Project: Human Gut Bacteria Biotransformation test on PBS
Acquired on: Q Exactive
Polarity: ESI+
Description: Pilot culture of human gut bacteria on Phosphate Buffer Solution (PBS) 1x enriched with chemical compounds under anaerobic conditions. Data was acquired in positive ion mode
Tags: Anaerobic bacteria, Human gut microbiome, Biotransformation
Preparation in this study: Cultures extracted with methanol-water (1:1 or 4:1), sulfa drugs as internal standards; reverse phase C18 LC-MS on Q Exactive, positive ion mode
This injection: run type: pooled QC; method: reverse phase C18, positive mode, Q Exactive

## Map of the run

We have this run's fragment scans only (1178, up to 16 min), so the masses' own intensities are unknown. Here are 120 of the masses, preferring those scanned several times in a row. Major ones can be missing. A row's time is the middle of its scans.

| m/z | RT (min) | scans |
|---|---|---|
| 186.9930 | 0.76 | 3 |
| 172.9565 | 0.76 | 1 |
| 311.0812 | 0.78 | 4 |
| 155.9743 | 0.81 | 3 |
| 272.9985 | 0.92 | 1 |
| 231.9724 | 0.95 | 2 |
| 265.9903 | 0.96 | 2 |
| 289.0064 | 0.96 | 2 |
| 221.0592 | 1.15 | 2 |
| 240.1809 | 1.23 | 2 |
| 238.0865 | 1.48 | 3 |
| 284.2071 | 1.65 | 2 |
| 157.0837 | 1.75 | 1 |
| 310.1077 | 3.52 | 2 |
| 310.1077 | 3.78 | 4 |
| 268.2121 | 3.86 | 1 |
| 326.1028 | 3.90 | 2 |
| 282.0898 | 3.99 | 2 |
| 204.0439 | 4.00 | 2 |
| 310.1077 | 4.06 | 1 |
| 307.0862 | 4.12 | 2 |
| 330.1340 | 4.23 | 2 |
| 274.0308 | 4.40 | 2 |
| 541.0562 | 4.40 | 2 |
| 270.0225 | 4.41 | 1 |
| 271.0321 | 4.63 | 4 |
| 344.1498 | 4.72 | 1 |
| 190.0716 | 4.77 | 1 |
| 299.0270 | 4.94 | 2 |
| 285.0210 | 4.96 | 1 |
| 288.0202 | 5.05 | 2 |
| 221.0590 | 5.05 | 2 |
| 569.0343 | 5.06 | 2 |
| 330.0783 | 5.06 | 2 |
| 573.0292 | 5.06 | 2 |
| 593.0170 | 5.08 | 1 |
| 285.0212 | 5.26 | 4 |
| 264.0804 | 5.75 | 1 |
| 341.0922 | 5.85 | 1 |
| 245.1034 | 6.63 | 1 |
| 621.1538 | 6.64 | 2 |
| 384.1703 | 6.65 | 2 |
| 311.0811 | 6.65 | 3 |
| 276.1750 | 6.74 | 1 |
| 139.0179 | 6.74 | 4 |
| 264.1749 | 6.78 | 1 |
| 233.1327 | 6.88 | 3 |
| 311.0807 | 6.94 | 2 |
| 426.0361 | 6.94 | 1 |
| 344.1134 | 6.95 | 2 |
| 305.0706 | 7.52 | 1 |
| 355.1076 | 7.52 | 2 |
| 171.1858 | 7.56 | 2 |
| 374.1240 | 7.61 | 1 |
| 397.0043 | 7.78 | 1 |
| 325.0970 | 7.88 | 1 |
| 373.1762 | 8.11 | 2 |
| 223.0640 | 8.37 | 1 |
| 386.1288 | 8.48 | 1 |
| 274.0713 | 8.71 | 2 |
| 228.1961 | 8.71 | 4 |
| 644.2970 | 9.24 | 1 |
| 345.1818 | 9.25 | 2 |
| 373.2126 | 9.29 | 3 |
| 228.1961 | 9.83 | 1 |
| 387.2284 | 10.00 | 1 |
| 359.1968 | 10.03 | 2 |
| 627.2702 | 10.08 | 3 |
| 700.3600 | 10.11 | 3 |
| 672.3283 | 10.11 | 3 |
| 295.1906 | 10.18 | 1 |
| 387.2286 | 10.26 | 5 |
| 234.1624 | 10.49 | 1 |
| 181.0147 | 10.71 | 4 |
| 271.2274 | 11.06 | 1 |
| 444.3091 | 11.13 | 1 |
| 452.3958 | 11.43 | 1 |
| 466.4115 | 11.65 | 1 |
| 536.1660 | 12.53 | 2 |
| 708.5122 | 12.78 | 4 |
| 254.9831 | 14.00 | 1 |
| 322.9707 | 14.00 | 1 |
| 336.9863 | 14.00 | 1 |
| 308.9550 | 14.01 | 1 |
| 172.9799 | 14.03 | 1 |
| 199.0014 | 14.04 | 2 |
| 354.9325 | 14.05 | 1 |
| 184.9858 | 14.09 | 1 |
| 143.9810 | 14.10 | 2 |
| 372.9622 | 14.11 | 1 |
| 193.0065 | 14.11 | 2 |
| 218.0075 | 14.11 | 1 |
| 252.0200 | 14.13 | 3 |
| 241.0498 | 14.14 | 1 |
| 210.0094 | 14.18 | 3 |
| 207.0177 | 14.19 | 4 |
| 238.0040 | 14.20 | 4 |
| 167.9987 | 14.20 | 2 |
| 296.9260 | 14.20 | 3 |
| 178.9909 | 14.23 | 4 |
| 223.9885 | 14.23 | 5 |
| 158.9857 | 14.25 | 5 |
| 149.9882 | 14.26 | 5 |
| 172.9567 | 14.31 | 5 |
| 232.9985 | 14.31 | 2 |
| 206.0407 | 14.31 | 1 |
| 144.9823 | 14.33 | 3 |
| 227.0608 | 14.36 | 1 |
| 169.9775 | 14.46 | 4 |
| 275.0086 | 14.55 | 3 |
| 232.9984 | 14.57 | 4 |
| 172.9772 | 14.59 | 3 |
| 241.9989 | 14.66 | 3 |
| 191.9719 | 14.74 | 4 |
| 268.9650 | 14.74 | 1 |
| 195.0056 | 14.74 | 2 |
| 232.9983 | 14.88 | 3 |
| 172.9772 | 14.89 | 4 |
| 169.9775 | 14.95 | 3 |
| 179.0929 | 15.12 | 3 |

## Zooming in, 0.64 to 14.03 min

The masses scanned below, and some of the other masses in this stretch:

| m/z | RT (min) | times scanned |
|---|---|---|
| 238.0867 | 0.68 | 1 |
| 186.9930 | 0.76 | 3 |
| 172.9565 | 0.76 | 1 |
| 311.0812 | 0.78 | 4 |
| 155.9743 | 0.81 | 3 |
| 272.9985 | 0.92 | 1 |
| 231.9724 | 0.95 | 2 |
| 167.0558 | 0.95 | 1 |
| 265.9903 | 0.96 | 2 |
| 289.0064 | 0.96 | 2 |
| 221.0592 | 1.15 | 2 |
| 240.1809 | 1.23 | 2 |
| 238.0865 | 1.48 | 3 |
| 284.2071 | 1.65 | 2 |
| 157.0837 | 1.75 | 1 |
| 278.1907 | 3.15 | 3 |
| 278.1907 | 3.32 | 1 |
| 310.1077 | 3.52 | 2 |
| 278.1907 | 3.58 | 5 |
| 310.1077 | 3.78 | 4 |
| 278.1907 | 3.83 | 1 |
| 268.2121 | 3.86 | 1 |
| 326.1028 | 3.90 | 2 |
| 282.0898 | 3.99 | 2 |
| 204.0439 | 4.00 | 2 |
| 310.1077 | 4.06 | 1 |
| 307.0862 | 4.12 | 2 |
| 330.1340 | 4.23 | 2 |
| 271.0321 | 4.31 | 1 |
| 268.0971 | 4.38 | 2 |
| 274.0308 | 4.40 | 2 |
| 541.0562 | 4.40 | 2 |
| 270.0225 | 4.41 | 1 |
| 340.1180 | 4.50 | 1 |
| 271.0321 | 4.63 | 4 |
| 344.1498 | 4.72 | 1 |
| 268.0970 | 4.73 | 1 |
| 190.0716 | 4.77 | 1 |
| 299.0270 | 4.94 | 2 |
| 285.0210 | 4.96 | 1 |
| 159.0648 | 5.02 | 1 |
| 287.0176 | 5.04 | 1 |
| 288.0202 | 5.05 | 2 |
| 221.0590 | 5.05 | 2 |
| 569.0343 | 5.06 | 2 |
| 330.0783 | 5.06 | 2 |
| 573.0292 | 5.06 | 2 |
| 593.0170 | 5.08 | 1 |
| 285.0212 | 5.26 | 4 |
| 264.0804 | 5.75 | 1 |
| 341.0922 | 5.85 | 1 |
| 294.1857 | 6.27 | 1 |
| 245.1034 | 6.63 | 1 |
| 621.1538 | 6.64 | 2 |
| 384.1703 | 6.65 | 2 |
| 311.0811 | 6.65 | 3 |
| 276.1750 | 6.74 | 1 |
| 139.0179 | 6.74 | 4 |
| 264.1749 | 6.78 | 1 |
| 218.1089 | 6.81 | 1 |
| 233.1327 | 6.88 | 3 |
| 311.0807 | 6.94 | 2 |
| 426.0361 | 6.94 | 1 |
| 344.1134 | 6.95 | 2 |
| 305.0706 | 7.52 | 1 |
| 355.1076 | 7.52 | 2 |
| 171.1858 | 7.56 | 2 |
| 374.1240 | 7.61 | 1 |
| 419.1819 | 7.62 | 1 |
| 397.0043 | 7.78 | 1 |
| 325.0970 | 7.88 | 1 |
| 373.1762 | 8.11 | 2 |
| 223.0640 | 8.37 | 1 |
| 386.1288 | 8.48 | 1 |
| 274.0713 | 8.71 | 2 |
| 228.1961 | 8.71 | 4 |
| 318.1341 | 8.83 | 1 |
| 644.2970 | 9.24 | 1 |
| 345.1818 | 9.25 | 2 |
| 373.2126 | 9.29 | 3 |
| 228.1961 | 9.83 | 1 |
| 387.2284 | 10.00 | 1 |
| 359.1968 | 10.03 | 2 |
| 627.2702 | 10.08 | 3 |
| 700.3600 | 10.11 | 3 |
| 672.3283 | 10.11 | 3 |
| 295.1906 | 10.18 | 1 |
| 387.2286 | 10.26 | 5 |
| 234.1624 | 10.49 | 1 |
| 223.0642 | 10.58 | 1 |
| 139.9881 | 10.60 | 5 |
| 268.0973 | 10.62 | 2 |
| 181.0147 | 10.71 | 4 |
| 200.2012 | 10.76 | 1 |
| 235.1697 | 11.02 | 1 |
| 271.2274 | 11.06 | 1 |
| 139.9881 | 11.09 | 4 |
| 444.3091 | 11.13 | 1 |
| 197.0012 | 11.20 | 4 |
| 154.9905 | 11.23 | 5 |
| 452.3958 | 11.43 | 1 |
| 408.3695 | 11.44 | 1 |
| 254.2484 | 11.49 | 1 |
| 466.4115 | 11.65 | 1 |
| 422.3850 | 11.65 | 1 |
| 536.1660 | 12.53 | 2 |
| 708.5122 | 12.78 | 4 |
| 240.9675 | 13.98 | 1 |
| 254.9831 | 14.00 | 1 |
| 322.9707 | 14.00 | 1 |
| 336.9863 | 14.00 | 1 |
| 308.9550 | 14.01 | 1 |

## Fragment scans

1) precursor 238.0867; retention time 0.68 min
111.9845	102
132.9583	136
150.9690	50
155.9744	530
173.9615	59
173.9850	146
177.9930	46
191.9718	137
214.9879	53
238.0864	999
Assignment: Likely inorganic or metal-containing ion. (p = 0.80)

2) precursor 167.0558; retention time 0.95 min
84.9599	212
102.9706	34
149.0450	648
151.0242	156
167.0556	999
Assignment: Losses from the precursor: H2O to 149.0450.

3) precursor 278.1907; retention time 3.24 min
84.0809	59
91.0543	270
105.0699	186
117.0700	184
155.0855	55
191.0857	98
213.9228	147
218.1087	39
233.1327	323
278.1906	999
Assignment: Composition C20H24N+; not identified further. (p = 1.00). Likely class: Dibenzocycloheptenes.
Peak assignments: 278.1906 C20H24N+ precursor; 233.1327 C18H17+ (loss of C2H7N); 218.1087 C17H14+•; 191.0857 C15H11+ (loss of C5H13N); 155.0855 C12H11+; 117.0700 C9H9+; 105.0699 C8H9+; 91.0543 C7H7+; 84.0809 C5H10N+

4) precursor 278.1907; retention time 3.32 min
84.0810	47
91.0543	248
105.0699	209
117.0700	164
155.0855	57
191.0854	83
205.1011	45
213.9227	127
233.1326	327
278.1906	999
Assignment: Composition C20H24N+; not identified further. (p = 1.00). Likely class: Dibenzocycloheptenes.
Peak assignments: 278.1906 C20H24N+ precursor; 233.1326 C18H17+ (loss of C2H7N); 205.1011 C16H13+ (loss of C4H11N); 191.0854 C15H11+ (loss of C5H13N); 155.0855 C12H11+; 117.0700 C9H9+; 105.0699 C8H9+; 91.0543 C7H7+; 84.0810 C5H10N+

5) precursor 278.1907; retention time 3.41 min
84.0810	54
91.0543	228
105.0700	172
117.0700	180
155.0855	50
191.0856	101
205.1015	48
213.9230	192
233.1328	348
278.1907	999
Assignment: Composition C20H24N+; not identified further. (p = 1.00). Likely class: Dibenzocycloheptenes.
Peak assignments: 278.1907 C20H24N+ precursor; 233.1328 C18H17+ (loss of C2H7N); 205.1015 C16H13+ (loss of C4H11N); 191.0856 C15H11+ (loss of C5H13N); 155.0855 C12H11+; 117.0700 C9H9+; 105.0700 C8H9+; 91.0543 C7H7+; 84.0810 C5H10N+

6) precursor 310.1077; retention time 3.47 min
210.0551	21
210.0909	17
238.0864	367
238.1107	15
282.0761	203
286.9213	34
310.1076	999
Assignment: Composition C18H16NO4+; not identified further. (p = 0.98).
Peak assignments: 310.1076 C18H16NO4+ precursor; 282.0761 C16H12NO4+ (loss of C2H4); 238.0864 C15H12NO2+ (loss of C3H4O2); 210.0909 C14H12NO+; 210.0551 C13H8NO2+
Chance of each structure for C18H15NO4 [M+H]+: ethyl 4-(1,3-dioxo-4H-isoquinolin-2-yl)benzoate, CCOC(=O)c1ccc(N2C(=O)Cc3ccccc3C2=O)cc1: 8%; ethyl 2-(4-hydroxyphenyl)-4-oxoquinoline-1-carboxylate, CCOC(=O)n1c(-c2ccc(O)cc2)cc(=O)c2ccccc21: 3%; ethyl N-(2-oxo-3-phenylchromen-7-yl)carbamate, CCOC(=O)Nc1ccc2cc(-c3ccccc3)c(=O)oc2c1: 3%; other: 86%

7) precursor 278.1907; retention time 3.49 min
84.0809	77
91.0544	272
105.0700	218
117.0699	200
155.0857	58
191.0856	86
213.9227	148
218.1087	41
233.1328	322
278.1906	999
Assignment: Composition C20H24N+; not identified further. (p = 1.00). Likely class: Dibenzocycloheptenes.
Peak assignments: 278.1906 C20H24N+ precursor; 233.1328 C18H17+ (loss of C2H7N); 218.1087 C17H14+•; 191.0856 C15H11+ (loss of C5H13N); 155.0857 C12H11+; 117.0699 C9H9+; 105.0700 C8H9+; 91.0544 C7H7+; 84.0809 C5H10N+

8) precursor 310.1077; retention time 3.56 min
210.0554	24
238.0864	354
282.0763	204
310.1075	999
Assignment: Tentative composition C18H16NO4+. (p = 0.58).
Peak assignments: 310.1075 C18H16NO4+ precursor; 282.0763 C16H12NO4+ (loss of C2H4); 238.0864 C15H12NO2+ (loss of C3H4O2); 210.0554 C13H8NO2+

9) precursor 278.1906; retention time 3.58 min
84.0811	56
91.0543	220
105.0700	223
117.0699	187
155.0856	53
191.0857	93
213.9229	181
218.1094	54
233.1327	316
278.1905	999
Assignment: Composition C20H24N+; not identified further. (p = 1.00). Likely class: Dibenzocycloheptenes.
Peak assignments: 278.1905 C20H24N+ precursor; 233.1327 C18H17+ (loss of C2H7N); 218.1094 C17H14+•; 191.0857 C15H11+ (loss of C5H13N); 155.0856 C12H11+; 117.0699 C9H9+; 105.0700 C8H9+; 91.0543 C7H7+; 84.0811 C5H10N+

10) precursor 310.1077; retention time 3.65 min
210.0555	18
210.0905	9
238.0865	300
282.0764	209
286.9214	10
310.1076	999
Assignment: Composition C18H16NO4+; not identified further. (p = 0.98).
Peak assignments: 310.1076 C18H16NO4+ precursor; 282.0764 C16H12NO4+ (loss of C2H4); 238.0865 C15H12NO2+ (loss of C3H4O2); 210.0555 C13H8NO2+
Chance of each structure for C18H15NO4 [M+H]+: ethyl 4-(1,3-dioxo-4H-isoquinolin-2-yl)benzoate, CCOC(=O)c1ccc(N2C(=O)Cc3ccccc3C2=O)cc1: 8%; ethyl 2-(4-hydroxyphenyl)-4-oxoquinoline-1-carboxylate, CCOC(=O)n1c(-c2ccc(O)cc2)cc(=O)c2ccccc21: 3%; ethyl N-(2-oxo-3-phenylchromen-7-yl)carbamate, CCOC(=O)Nc1ccc2cc(-c3ccccc3)c(=O)oc2c1: 3%; other: 86%

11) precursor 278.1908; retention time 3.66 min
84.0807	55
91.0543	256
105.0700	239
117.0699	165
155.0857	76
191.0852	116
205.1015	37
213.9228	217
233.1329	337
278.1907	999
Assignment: Composition C20H24N+; not identified further. (p = 1.00). Likely class: Dibenzocycloheptenes.
Peak assignments: 278.1907 C20H24N+ precursor; 233.1329 C18H17+ (loss of C2H7N); 205.1015 C16H13+ (loss of C4H11N); 191.0852 C15H11+ (loss of C5H13N); 155.0857 C12H11+; 117.0699 C9H9+; 105.0700 C8H9+; 91.0543 C7H7+; 84.0807 C5H10N+

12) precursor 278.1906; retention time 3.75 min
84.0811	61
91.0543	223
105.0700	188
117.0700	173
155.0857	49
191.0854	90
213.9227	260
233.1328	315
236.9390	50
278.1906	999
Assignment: Composition C20H24N+; not identified further. (p = 1.00). Likely class: Dibenzocycloheptenes.
Peak assignments: 278.1906 C20H24N+ precursor; 233.1328 C18H17+ (loss of C2H7N); 191.0854 C15H11+ (loss of C5H13N); 155.0857 C12H11+; 117.0700 C9H9+; 105.0700 C8H9+; 91.0543 C7H7+; 84.0811 C5H10N+

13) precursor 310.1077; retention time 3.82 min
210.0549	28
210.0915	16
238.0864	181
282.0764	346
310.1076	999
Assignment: Tentative composition C18H16NO4+. (p = 0.58).
Peak assignments: 310.1076 C18H16NO4+ precursor; 282.0764 C16H12NO4+ (loss of C2H4); 238.0864 C15H12NO2+ (loss of C3H4O2); 210.0915 C14H12NO+; 210.0549 C13H8NO2+

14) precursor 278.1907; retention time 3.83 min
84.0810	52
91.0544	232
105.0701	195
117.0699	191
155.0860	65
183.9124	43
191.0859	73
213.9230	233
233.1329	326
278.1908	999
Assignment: Composition C20H24N+; not identified further. (p = 1.00). Likely class: Dibenzocycloheptenes.
Peak assignments: 278.1908 C20H24N+ precursor; 233.1329 C18H17+ (loss of C2H7N); 191.0859 C15H11+ (loss of C5H13N); 155.0860 C12H11+; 117.0699 C9H9+; 105.0701 C8H9+; 91.0544 C7H7+; 84.0810 C5H10N+

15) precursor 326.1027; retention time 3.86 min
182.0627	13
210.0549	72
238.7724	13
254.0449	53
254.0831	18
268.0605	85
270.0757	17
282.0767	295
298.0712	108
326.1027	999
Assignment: Composition C18H16NO5+; not identified further. (p = 0.95).
Peak assignments: 326.1027 C18H16NO5+ precursor; 298.0712 C16H12NO5+ (loss of C2H4); 282.0767 C16H12NO4+ (loss of C2H4O); 270.0757 C15H12NO4+ (loss of C3H4O); 268.0605 C15H10NO4+ (loss of C3H6O); 254.0449 C14H8NO4+ (loss of C4H8O); 210.0549 C13H8NO2+

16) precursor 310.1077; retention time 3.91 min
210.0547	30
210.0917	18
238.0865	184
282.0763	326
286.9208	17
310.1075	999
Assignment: Tentative composition C18H16NO4+. (p = 0.58).
Peak assignments: 310.1075 C18H16NO4+ precursor; 282.0763 C16H12NO4+ (loss of C2H4); 238.0865 C15H12NO2+ (loss of C3H4O2); 210.0917 C14H12NO+; 210.0547 C13H8NO2+

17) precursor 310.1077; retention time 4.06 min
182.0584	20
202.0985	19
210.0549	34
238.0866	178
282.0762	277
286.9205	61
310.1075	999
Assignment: Composition C18H16NO4+; not identified further. (p = 0.98).
Peak assignments: 310.1075 C18H16NO4+ precursor; 282.0762 C16H12NO4+ (loss of C2H4); 238.0866 C15H12NO2+ (loss of C3H4O2); 210.0549 C13H8NO2+

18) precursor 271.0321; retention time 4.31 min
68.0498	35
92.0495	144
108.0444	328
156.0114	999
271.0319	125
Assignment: Putatively sulfamethizole (C9H10N4O2S2, [M+H]+): Cc1nnc(NS(=O)(=O)c2ccc(N)cc2)s1. Compound class: Benzenoids > Benzene and substituted derivatives.
Peak assignments: 271.0319 C9H11N4O2S2+ precursor; 156.0114 C6H6NO2S+ (piece *S(=O)(=O)c1ccc(N)cc1); 108.0444 C6H6NO+; 92.0495 C6H6N+ (piece *c1ccc(N)cc1)

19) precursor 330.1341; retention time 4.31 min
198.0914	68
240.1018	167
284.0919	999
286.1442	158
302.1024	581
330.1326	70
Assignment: Likely formula C18H19NO5 ([M+H]+, ion C18H20NO5+). (p = 0.95).
Peak assignments: 330.1326 C18H20NO5+ precursor; 302.1024 C16H16NO5+ (loss of C2H4); 286.1442 C17H20NO3+ (loss of CO2); 284.0919 C16H14NO4+ (loss of C2H6O); 240.1018 C15H14NO2+ (loss of C3H6O3); 198.0914 C13H12NO+

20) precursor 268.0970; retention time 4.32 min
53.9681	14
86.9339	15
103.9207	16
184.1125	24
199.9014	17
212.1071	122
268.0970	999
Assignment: Composition C16H14NO3+; not identified further. (p = 0.96). Likely class: Coumarins and derivatives.
Peak assignments: 268.0970 C16H14NO3+ precursor; 212.1071 C14H14NO+ (loss of C2O2); 184.1125 C13H14N+ (loss of C3O3)

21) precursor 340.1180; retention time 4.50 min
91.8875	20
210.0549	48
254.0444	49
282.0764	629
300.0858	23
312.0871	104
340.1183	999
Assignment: Tentative composition C19H18NO5+. (p = 0.73).
Peak assignments: 340.1183 C19H18NO5+ precursor; 312.0871 C17H14NO5+ (loss of C2H4); 282.0764 C16H12NO4+ (loss of C3H6O); 254.0444 C14H8NO4+ (loss of C5H10O); 210.0549 C13H8NO2+

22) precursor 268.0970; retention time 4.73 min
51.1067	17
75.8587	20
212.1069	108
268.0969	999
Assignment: Tentative composition C16H14NO3+. A better scan would help confirm this. (p = 0.90).
Peak assignments: 268.0969 C16H14NO3+ precursor; 212.1069 C14H14NO+ (loss of C2O2)

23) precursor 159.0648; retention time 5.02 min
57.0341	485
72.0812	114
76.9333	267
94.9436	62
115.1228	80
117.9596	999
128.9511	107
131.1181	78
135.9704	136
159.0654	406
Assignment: No confident match or formula.

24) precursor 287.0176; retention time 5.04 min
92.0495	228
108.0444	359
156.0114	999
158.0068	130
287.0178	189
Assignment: Not annotated.

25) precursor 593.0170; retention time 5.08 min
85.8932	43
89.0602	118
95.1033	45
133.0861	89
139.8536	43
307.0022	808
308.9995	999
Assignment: Formula candidates: C22H13N2O18+, score 0.09.

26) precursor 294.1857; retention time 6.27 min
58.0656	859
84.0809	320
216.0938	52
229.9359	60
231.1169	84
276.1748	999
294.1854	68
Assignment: Tentatively E-10-Hydroxyamitriptyline, CN(C)CCC=C1c2ccccc2CC(O)c2ccccc21 (C20H23NO, [M+H]+). (p = 0.70). Likely class: Dibenzocycloheptenes.
Peak assignments: 294.1854 C20H24NO+ precursor; 276.1748 C20H22N+ (loss of H2O); 231.1169 C18H15+; 84.0809 C5H10N+; 58.0656 C3H8N+
Chance of each structure for C20H23NO [M+H]+: E-10-Hydroxyamitriptyline, CN(C)CCC=C1c2ccccc2CC(O)c2ccccc21: 70%; CN(C)CCCC1(O)c2ccccc2C=Cc2ccccc21: 7%; other: 23%

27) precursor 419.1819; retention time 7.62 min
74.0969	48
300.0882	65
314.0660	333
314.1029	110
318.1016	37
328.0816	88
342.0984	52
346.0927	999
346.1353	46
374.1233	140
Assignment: Losses from the precursor: C2H7N to 374.1233. Formula candidates: C21H27N2O7+, score 0.57. Top candidate: [M+H]+ of C21H26N2O7. If C21H27N2O7+: assigned ions: 374.1233 C19H20NO7+, 346.0927 C17H16NO7+, 342.0984 C18H16NO6+, 314.1029 C17H16NO5+, 74.0969 C4H12N+.

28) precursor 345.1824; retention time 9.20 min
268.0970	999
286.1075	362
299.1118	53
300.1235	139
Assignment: Tentative composition C19H25N2O4+. (p = 0.77).
Peak assignments: 300.1235 C17H18NO4+ (loss of C2H7N); 286.1075 C16H16NO4+ (loss of C3H9N); 268.0970 C16H14NO3+
Chance of each structure for C19H21NO4 [M+NH4]+: CCCOC(=O)c1cccc(N2C(=O)C3C4CCC(C4)C3C2=O)c1: 12%; CC(C)OC(=O)c1cccc(N2C(=O)C3C4CCC(C4)C3C2=O)c1: 8%; CC(C)OC(=O)c1cc2cc3c4c(c2oc1=O)CCCN4CCC3: 4%; other: 76%

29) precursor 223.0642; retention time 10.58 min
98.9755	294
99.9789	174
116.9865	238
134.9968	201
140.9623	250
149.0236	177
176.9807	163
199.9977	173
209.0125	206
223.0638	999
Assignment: No annotation.

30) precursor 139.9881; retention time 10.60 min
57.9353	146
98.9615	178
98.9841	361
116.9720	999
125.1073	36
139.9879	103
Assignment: Likely inorganic or metal-containing ion. (p = 0.80)

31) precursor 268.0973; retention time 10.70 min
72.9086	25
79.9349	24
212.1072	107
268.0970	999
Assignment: Composition C16H14NO3+; not identified further. (p = 0.92).
Peak assignments: 268.0970 C16H14NO3+ precursor; 212.1072 C14H14NO+ (loss of C2O2)

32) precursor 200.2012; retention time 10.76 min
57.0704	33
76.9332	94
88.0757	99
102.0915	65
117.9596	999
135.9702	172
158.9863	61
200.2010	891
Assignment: Tentative composition C12H26NO+. Much of the strong signal is not assigned to this ion.

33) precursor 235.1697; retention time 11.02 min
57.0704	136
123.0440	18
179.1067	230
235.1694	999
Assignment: [M+H]+ of C15H22O2, probably 3,5-Ditert-butyl-4-hydroxybenzaldehyde, CC(C)(C)c1cc(C=O)cc(C(C)(C)C)c1O. (p = 0.88).
Peak assignments: 235.1694 C15H23O2+ precursor; 179.1067 C11H15O2+ (piece *c1cc(C=O)cc(C(C)(C)C)c1O); 123.0440 C7H7O2+; 57.0704 C4H9+ (piece *C(C)(C)C)
Chance of each structure for C15H22O2 [M+H]+: 3,5-Ditert-butyl-4-hydroxybenzaldehyde, CC(C)(C)c1cc(C=O)cc(C(C)(C)C)c1O: 88%; 3,5-Di-tert-butylsalicylaldehyde, CC(C)(C)c1cc(C=O)c(O)c(C(C)(C)C)c1: 6%; other: 6%

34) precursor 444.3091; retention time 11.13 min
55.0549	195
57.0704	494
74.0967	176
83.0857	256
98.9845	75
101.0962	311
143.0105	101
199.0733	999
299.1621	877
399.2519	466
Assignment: Likely formula C20H43O7P ([M+NH4]+, ion C20H47NO7P+). (p = 0.88). Likely class: Organic phosphoric acids and derivatives.
Peak assignments: 399.2519 C18H40O7P+ (loss of C2H7N); 299.1621 C12H28O6P+; 199.0733 C6H16O5P+; 143.0105 C2H8O5P+; 101.0962 C6H13O+; 98.9845 H4O4P+; 83.0857 C6H11+; 57.0704 C4H9+; 55.0549 C4H7+

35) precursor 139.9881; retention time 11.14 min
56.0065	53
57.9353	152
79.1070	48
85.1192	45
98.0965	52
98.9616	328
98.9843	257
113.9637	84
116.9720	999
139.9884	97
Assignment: Likely inorganic or metal-containing ion. (p = 0.80)

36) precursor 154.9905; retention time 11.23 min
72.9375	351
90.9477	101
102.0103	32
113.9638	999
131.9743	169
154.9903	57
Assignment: Likely inorganic or metal-containing ion. (p = 0.80)

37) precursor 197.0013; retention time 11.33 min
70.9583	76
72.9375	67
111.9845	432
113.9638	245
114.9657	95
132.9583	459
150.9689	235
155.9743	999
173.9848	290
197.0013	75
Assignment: Likely inorganic or metal-containing ion. (p = 0.80)

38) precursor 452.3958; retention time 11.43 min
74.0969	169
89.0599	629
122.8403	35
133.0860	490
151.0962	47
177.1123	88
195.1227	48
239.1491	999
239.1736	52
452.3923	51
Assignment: Likely CCCCCCCCCCCCCCOCCOCCOCCOCCOCCO or a close isomer (C24H50O6, [M+NH4]+). (p = 0.74). Likely class: Organooxygen compounds.
Peak assignments: 452.3923 C24H54NO6+ precursor; 239.1491 C10H23O6+; 195.1227 C8H19O5+; 151.0962 C6H15O4+

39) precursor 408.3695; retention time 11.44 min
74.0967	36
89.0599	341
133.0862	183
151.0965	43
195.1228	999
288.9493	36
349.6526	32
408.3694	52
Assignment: Likely formula C22H46O5 ([M+NH4]+, ion C22H50NO5+). (p = 0.84). Likely class: Organooxygen compounds.
Peak assignments: 408.3694 C22H50NO5+ precursor; 195.1228 C8H19O5+; 151.0965 C6H15O4+
Chance of each structure for C22H46O5 [M+NH4]+: 2-[2-[2-(2-tetradecoxyethoxy)ethoxy]ethoxy]ethanol, CCCCCCCCCCCCCCOCCOCCOCCOCCO: 30%; CCCCCCCCCCCCC(C)OCCOCCOCCOCCO (in silico): 3%; other: 67%

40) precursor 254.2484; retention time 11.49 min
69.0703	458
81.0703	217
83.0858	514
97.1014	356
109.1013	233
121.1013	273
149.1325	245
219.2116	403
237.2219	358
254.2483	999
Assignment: Likely formula C16H31NO ([M+H]+, ion C16H32NO+). (p = 0.75). Likely class: Fatty Acyls.
Peak assignments: 254.2483 C16H32NO+ precursor; 237.2219 C16H29O+ (loss of NH3); 219.2116 C16H27+ (loss of H2O + NH3); 121.1013 C9H13+; 109.1013 C8H13+; 97.1014 C7H13+; 83.0858 C6H11+; 81.0703 C6H9+; 69.0703 C5H9+

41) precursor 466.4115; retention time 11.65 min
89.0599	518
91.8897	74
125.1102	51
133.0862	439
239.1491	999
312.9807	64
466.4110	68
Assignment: Likely formula C25H52O6 ([M+NH4]+, ion C25H56NO6+). (p = 0.88).
Peak assignments: 466.4110 C25H56NO6+ precursor; 239.1491 C10H23O6+
Chance of each structure for C25H52O6 [M+NH4]+: CCCCCCCCCCCCCCCOCCOCCOCCOCCOCCO: 29%; CCCCCCCCCCCCCC(C)OCCOCCOCCOCCOCCO (in silico): 6%; other: 65%

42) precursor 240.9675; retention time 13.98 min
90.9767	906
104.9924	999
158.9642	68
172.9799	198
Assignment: Probably not a sample metabolite as such: salt cluster ion, C4H5O6Na4+. (p = 0.97)

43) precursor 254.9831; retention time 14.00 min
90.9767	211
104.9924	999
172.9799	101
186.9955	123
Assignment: Probably not a sample metabolite as such: salt cluster ion, C5H7O6Na4+. (p = 0.97)

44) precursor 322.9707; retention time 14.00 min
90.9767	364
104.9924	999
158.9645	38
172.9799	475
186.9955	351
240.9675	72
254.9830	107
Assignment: Probably not a sample metabolite as such: salt cluster ion, C6H8O8Na5+. (p = 0.82)

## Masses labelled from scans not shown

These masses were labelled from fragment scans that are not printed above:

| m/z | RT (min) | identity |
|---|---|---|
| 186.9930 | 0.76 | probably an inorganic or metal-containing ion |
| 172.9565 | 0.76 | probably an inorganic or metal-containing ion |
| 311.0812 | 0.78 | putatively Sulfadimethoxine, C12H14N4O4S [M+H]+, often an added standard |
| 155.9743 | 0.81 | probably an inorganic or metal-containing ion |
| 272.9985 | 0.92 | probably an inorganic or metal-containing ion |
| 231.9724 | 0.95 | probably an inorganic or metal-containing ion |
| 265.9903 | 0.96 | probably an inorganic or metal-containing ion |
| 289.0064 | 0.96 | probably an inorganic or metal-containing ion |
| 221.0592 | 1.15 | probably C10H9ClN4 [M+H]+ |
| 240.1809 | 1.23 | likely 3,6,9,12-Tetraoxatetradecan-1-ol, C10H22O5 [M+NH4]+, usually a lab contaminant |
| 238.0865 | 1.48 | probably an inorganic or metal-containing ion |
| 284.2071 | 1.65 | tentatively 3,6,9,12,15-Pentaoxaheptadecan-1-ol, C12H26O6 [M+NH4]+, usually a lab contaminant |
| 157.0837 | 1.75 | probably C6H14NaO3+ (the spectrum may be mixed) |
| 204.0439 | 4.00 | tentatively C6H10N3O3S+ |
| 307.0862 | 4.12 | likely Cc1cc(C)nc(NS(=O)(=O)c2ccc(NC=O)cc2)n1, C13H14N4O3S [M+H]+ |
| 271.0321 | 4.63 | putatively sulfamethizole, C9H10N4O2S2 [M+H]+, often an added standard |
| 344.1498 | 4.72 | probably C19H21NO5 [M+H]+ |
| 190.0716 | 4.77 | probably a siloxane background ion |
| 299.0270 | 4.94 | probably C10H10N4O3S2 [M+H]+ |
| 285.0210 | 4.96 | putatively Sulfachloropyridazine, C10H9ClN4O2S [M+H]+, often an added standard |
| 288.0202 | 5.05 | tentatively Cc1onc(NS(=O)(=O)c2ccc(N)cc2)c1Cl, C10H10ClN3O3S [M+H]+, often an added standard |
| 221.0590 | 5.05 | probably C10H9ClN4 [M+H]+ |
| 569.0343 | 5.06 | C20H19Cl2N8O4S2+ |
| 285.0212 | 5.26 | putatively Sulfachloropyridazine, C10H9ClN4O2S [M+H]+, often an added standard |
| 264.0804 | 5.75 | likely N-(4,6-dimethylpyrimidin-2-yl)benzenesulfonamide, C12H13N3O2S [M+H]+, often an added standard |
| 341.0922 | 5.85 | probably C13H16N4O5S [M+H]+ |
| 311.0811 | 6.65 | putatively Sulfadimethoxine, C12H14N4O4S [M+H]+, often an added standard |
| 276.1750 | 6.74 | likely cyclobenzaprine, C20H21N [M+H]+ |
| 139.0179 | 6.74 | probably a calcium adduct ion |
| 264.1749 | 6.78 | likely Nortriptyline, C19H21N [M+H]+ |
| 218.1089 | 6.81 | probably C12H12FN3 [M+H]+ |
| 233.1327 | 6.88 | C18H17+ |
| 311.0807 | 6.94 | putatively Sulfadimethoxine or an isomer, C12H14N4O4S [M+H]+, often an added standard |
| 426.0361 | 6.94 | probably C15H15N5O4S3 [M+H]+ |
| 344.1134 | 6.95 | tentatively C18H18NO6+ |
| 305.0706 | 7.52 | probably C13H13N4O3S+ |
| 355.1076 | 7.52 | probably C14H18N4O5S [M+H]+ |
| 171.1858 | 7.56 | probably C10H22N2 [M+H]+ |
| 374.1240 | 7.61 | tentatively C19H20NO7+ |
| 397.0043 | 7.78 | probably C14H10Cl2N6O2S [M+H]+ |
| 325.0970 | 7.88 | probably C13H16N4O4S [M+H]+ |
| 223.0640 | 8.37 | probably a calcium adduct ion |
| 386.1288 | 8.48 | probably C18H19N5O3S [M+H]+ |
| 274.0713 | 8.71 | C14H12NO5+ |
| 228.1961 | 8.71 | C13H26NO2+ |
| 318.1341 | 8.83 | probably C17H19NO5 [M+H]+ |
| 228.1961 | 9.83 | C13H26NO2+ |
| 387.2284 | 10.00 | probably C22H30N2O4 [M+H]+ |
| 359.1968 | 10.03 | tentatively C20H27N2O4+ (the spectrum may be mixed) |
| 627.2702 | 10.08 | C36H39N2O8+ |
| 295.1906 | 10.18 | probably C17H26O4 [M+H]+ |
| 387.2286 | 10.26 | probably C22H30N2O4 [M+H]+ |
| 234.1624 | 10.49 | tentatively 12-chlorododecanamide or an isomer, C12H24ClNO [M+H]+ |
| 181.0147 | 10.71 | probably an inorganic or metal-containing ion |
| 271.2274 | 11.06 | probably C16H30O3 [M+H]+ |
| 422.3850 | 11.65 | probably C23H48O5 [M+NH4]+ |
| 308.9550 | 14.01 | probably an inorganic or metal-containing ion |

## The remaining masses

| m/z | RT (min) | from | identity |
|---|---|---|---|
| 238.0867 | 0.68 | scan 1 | probably an inorganic or metal-containing ion |
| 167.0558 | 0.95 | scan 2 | unknown |
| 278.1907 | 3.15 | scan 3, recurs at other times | C20H24N+ (perhaps background, or a peak's tail) |
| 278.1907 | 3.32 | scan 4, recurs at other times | C20H24N+ (perhaps background, or a peak's tail) |
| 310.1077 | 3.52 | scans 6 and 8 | C18H16NO4+ |
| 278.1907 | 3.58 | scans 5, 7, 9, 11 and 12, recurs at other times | C20H24N+ (perhaps background, or a peak's tail) |
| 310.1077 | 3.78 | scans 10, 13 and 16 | C18H16NO4+ |
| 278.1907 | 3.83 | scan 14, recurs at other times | C20H24N+ (perhaps background, or a peak's tail) |
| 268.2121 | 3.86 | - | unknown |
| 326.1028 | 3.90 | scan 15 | C18H16NO5+ |
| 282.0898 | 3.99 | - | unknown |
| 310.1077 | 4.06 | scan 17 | C18H16NO4+ |
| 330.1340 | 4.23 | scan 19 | probably C18H19NO5 [M+H]+ |
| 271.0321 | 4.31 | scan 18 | putatively sulfamethizole, C9H10N4O2S2 [M+H]+, often an added standard |
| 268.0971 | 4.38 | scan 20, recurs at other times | C16H14NO3+ (perhaps background, or a peak's tail) |
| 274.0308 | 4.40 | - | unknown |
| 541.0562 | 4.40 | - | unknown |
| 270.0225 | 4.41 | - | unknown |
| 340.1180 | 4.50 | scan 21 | tentatively C19H18NO5+ |
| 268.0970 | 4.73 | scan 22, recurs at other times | tentatively C16H14NO3+ (perhaps background, or a peak's tail) |
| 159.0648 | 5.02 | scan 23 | unknown |
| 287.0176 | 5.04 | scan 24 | unknown |
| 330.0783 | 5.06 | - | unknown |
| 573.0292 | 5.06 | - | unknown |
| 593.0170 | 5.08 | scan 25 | unknown |
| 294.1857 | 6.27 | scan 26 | tentatively E-10-Hydroxyamitriptyline, C20H23NO [M+H]+ |
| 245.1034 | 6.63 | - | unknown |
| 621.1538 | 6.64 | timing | probably [2M+H]+ of the molecule that gives 311.0811 (putatively Sulfadimethoxine), often an added standard |
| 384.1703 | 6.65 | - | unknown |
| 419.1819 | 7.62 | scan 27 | unknown |
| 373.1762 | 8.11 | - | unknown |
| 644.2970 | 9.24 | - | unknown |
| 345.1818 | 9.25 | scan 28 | tentatively C19H25N2O4+ |
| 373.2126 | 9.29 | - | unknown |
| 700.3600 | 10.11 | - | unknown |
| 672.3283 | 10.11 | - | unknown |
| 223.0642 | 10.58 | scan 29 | unknown |
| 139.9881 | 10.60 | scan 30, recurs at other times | probably an inorganic or metal-containing ion (perhaps background, or a peak's tail) |
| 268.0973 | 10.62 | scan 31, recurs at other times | C16H14NO3+ (perhaps background, or a peak's tail) |
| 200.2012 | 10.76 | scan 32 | tentatively C12H26NO+ (the spectrum may be mixed) |
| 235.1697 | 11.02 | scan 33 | likely 3,5-Ditert-butyl-4-hydroxybenzaldehyde, C15H22O2 [M+H]+, usually a lab contaminant |
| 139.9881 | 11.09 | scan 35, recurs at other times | probably an inorganic or metal-containing ion (perhaps background, or a peak's tail) |
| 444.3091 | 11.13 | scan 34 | probably C20H43O7P [M+NH4]+ |
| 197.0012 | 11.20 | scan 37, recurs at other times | probably an inorganic or metal-containing ion (perhaps background, or a peak's tail) |
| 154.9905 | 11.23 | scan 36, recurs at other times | probably an inorganic or metal-containing ion (perhaps background, or a peak's tail) |
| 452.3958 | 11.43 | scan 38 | likely CCCCCCCCCCCCCCOCCOCCOCCOCCOCCO or an isomer, C24H50O6 [M+NH4]+, usually a lab contaminant |
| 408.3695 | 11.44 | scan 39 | probably C22H46O5 [M+NH4]+ |
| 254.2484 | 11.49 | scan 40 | probably C16H31NO [M+H]+ |
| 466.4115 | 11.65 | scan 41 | probably C25H52O6 [M+NH4]+ |
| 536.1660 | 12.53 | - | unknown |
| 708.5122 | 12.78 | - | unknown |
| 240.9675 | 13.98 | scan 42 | probably a salt cluster ion |
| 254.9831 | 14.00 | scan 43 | probably a salt cluster ion |
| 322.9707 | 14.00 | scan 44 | probably a salt cluster ion |
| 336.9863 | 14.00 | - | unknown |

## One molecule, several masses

- At 6.65 min, 2 masses probably come from one molecule, putatively Sulfadimethoxine (C12H14N4O4S), often an added standard: 311.0811 [M+H]+ and 621.1538 [2M+H]+.